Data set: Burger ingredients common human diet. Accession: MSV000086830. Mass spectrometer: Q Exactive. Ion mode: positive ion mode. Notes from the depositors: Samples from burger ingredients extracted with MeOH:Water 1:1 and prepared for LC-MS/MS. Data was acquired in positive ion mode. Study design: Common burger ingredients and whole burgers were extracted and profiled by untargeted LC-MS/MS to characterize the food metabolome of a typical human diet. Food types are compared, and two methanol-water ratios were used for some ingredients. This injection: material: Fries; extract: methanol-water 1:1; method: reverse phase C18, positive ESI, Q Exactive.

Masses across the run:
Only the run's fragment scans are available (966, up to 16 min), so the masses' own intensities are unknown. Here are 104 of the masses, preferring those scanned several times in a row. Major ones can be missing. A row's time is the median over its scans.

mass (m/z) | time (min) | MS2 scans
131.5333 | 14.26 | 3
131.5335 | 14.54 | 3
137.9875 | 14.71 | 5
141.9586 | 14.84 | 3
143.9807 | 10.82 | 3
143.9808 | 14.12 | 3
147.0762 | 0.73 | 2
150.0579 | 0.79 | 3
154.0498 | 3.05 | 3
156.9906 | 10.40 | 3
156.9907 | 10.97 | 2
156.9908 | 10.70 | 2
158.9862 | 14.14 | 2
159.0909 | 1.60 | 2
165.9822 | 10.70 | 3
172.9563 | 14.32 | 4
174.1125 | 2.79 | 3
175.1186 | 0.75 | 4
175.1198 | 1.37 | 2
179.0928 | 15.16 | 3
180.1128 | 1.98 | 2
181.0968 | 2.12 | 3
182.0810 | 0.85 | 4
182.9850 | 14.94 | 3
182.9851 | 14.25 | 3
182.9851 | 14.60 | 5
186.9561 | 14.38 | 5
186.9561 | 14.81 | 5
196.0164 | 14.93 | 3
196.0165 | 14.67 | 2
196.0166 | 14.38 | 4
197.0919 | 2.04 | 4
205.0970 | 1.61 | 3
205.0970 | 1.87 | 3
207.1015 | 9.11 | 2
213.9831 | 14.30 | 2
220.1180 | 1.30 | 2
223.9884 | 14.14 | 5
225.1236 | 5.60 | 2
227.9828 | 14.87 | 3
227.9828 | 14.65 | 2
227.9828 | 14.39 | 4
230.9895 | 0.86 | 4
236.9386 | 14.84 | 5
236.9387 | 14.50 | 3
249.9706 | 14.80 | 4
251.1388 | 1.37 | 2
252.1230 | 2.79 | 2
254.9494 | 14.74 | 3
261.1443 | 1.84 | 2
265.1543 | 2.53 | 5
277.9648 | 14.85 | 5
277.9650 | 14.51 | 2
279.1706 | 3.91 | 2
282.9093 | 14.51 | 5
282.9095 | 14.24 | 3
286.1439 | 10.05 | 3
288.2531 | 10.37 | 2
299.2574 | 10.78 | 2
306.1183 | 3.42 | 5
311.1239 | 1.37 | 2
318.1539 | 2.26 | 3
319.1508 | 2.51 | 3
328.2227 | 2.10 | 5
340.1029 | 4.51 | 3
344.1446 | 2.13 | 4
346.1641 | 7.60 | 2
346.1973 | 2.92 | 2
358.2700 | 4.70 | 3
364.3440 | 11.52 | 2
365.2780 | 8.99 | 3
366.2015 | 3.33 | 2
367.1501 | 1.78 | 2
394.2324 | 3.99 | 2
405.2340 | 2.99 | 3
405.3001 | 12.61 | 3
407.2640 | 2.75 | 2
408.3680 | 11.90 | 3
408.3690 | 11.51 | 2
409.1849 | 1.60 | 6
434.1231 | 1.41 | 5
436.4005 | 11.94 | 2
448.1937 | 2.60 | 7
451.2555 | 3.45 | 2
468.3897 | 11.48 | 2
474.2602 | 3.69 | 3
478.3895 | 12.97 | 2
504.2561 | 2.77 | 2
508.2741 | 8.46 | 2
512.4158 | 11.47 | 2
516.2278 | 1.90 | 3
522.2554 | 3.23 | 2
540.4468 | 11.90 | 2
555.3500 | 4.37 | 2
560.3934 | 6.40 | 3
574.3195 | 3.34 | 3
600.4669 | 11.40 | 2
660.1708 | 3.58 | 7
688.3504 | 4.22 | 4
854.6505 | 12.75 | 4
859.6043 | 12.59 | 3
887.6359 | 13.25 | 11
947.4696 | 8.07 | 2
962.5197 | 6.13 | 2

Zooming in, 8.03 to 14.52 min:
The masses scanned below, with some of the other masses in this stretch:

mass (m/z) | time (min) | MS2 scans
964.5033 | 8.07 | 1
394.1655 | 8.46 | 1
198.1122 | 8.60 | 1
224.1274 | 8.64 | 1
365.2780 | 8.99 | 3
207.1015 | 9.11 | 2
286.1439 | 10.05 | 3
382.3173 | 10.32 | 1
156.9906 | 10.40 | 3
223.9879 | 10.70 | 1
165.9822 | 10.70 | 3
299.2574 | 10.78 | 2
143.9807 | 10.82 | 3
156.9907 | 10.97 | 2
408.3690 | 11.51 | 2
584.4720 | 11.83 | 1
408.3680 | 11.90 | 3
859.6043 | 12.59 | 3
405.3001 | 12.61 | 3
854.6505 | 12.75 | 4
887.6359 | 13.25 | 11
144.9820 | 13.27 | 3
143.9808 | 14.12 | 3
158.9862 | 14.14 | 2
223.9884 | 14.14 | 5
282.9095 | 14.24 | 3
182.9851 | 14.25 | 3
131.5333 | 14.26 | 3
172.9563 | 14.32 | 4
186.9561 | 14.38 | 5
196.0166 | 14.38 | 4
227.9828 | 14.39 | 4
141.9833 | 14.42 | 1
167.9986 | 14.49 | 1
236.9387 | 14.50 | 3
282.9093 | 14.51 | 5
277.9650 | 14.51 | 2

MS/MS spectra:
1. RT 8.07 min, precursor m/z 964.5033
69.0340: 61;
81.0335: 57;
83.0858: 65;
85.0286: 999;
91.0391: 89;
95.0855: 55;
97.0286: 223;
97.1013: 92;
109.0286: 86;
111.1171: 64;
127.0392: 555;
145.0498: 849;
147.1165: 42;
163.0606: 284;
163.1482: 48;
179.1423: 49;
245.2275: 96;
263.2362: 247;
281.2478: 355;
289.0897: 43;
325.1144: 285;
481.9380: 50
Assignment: Fragments with one fitting formula: 111.1171 C8H15+, 97.1013 C7H13+, 95.0855 C7H11+, 91.0391 C3H7O3+, 85.0286 C4H5O2+, 83.0858 C6H11+, 69.0340 C4H5O+.

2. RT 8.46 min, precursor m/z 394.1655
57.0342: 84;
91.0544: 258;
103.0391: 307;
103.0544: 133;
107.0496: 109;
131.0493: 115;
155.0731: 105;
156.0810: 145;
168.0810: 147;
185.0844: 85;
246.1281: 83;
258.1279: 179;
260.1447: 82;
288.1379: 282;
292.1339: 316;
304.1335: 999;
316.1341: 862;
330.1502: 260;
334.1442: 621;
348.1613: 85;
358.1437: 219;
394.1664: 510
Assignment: C23H24NO5+; most likely C23H23NO5 as [M+H]+. No structure assigned. Confidence 0.75.
Annotated peaks:
57.0342: C3H5O+
91.0544: C7H7+
103.0391: C4H7O3+
103.0544: C8H7+
107.0496: C7H7O+
131.0493: C9H7O+
155.0731: C11H9N+•
156.0810: C11H10N+
168.0810: C12H10N+
246.1281: C18H16N+ (C5H8O5 lost)
258.1279: C19H16N+ (C4H8O5 lost)
260.1447: C19H18N+ (C4H6O5 lost)
288.1379: C20H18NO+ (C3H6O4 lost)
292.1339: C19H18NO2+ (C4H6O3 lost)
304.1335: C20H18NO2+ (C3H6O3 lost)
316.1341: C21H18NO2+ (C2H6O3 lost)
330.1502: C22H20NO2+ (CH2O2 + H2O lost)
334.1442: C21H20NO3+ (C2H4O2 lost)
348.1613: C22H22NO3+ (CH2O2 lost)
358.1437: C23H20NO3+ (2 H2O lost)
394.1664: C23H24NO5+ (precursor)

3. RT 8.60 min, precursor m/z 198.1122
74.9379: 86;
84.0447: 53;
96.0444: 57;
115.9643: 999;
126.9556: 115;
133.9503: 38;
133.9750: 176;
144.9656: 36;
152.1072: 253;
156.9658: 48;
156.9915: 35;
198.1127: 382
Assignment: Best ion formula, uncertain: C10H16NO3+. This spectrum alone may not be enough to confirm it. Much of the strong signal is not assigned to this ion.

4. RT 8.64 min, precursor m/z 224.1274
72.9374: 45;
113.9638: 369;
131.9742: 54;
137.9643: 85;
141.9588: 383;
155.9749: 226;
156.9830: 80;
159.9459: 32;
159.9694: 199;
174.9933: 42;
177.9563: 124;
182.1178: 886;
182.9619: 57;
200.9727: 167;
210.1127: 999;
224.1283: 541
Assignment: Best ion formula, uncertain: C12H18NO3+. This spectrum alone may not be enough to confirm it. Confidence 0.78.
Annotated peaks:
182.1178: C10H16NO2+ (C2H2O lost)
210.1127: C11H16NO3+ (CH2 lost)
224.1283: C12H18NO3+ (precursor)

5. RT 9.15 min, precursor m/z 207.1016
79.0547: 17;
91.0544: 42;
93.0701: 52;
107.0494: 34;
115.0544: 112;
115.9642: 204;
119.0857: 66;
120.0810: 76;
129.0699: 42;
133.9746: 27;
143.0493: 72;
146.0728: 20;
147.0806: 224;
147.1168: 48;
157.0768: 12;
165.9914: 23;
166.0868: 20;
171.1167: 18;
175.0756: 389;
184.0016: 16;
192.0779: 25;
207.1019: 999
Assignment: Mass differences fit CH4O to 175.0756, C2H4O2 to 147.0806. Fragments with one fitting formula: 147.1168 C11H15+, 129.0699 C10H9+, 119.0857 C9H11+, 115.0544 C9H7+, 93.0701 C7H9+, 91.0544 C7H7+.

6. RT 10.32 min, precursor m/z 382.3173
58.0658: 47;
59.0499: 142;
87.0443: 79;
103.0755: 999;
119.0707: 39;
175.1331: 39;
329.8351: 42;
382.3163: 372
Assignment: Best ion formula, uncertain: C19H44NO6+. Confidence 0.59.
Annotated peaks:
59.0499: C3H7O+
87.0443: C4H7O2+
103.0755: C5H11O2+
382.3163: C19H44NO6+ (precursor)
Possible structures for C19H40O6 [M+NH4]+ (probability):
CCCCCCCCOCCOCCOCCOCCOCCOC (0.40)
not listed (0.60)

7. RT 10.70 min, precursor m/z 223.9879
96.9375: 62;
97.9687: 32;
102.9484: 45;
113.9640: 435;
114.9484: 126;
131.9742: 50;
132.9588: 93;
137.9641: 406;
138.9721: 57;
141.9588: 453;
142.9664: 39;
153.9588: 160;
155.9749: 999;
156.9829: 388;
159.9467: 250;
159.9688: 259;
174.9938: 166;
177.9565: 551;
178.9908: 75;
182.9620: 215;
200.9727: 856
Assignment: Likely inorganic or metal-containing ion. Confidence 0.80.

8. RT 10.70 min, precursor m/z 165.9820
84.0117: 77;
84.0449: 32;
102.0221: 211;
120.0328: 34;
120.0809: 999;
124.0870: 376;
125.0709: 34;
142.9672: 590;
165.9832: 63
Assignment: Probably not a sample metabolite as such: iron adduct ion, FeC5H6N2O+. Confidence 0.91.

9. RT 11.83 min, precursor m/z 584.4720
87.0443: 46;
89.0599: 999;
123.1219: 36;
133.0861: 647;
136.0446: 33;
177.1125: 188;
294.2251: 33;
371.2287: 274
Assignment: Tentatively CCCCCCCCCCCCCCOCCOCCOCCOCCOCCOCCOCCOCCO or a related isomer (C30H62O9, [M+NH4]+). Confidence 0.60.
Annotated peaks:
87.0443: C4H7O2+
89.0599: C4H9O2+
133.0861: C6H13O3+
177.1125: C8H17O4+
371.2287: C16H35O9+

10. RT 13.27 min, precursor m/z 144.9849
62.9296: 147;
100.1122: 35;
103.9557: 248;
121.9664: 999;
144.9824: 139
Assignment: Likely inorganic or metal-containing ion. Confidence 0.80.

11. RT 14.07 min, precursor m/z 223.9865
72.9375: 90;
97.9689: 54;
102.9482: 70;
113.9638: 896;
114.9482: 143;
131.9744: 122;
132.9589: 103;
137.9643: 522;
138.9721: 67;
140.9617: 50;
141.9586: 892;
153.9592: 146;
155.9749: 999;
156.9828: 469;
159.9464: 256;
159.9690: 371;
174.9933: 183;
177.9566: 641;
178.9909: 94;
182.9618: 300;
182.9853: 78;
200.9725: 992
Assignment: Likely inorganic or metal-containing ion. Confidence 0.80.

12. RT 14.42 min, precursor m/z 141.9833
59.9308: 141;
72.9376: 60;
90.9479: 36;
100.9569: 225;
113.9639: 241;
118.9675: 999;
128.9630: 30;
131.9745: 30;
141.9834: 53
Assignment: Likely inorganic or metal-containing ion. Confidence 0.80.

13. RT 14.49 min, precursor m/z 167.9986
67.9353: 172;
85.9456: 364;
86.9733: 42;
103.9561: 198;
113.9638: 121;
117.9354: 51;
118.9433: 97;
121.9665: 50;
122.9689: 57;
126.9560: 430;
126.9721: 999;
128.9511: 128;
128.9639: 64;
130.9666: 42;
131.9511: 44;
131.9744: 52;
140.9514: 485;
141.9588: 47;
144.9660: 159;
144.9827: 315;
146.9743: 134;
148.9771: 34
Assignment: Likely inorganic or metal-containing ion. Confidence 0.80.

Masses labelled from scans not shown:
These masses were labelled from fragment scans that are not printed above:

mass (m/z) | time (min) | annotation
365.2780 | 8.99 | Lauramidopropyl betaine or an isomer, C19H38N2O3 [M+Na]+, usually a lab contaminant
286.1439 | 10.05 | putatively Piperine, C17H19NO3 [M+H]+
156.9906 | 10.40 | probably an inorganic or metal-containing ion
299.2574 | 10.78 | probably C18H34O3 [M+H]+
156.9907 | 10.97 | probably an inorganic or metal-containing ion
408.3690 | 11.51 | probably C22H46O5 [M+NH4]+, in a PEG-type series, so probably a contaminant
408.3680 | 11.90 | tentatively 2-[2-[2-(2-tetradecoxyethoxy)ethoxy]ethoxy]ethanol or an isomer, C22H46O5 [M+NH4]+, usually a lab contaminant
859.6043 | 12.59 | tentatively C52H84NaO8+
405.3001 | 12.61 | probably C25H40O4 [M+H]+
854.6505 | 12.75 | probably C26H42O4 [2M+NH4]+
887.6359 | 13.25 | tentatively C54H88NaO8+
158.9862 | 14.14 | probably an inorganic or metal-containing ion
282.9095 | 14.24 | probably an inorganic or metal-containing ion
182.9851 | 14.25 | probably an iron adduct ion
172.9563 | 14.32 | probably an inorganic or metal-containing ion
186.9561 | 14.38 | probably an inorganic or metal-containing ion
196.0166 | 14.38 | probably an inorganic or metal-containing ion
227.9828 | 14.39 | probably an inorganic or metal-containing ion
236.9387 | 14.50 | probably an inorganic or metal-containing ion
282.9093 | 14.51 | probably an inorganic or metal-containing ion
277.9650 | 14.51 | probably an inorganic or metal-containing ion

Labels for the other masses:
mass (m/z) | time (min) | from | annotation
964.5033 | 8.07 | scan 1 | unlabelled
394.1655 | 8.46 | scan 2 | probably C23H23NO5 [M+H]+
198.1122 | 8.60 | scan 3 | tentatively C10H16NO3+ (the spectrum may be mixed)
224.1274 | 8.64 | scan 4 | tentatively C12H18NO3+
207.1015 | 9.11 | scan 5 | unlabelled
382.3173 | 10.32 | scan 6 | tentatively C19H44NO6+
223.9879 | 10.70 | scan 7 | probably an inorganic or metal-containing ion
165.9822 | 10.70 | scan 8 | probably an iron adduct ion
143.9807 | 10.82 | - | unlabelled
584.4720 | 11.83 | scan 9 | tentatively CCCCCCCCCCCCCCOCCOCCOCCOCCOCCOCCOCCOCCO or an isomer, C30H62O9 [M+NH4]+, usually a lab contaminant
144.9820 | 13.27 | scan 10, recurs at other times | probably an inorganic or metal-containing ion (perhaps background, or a peak's tail)
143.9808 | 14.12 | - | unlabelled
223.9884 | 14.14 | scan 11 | probably an inorganic or metal-containing ion
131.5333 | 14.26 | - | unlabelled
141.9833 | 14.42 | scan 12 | probably an inorganic or metal-containing ion
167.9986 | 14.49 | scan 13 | probably an inorganic or metal-containing ion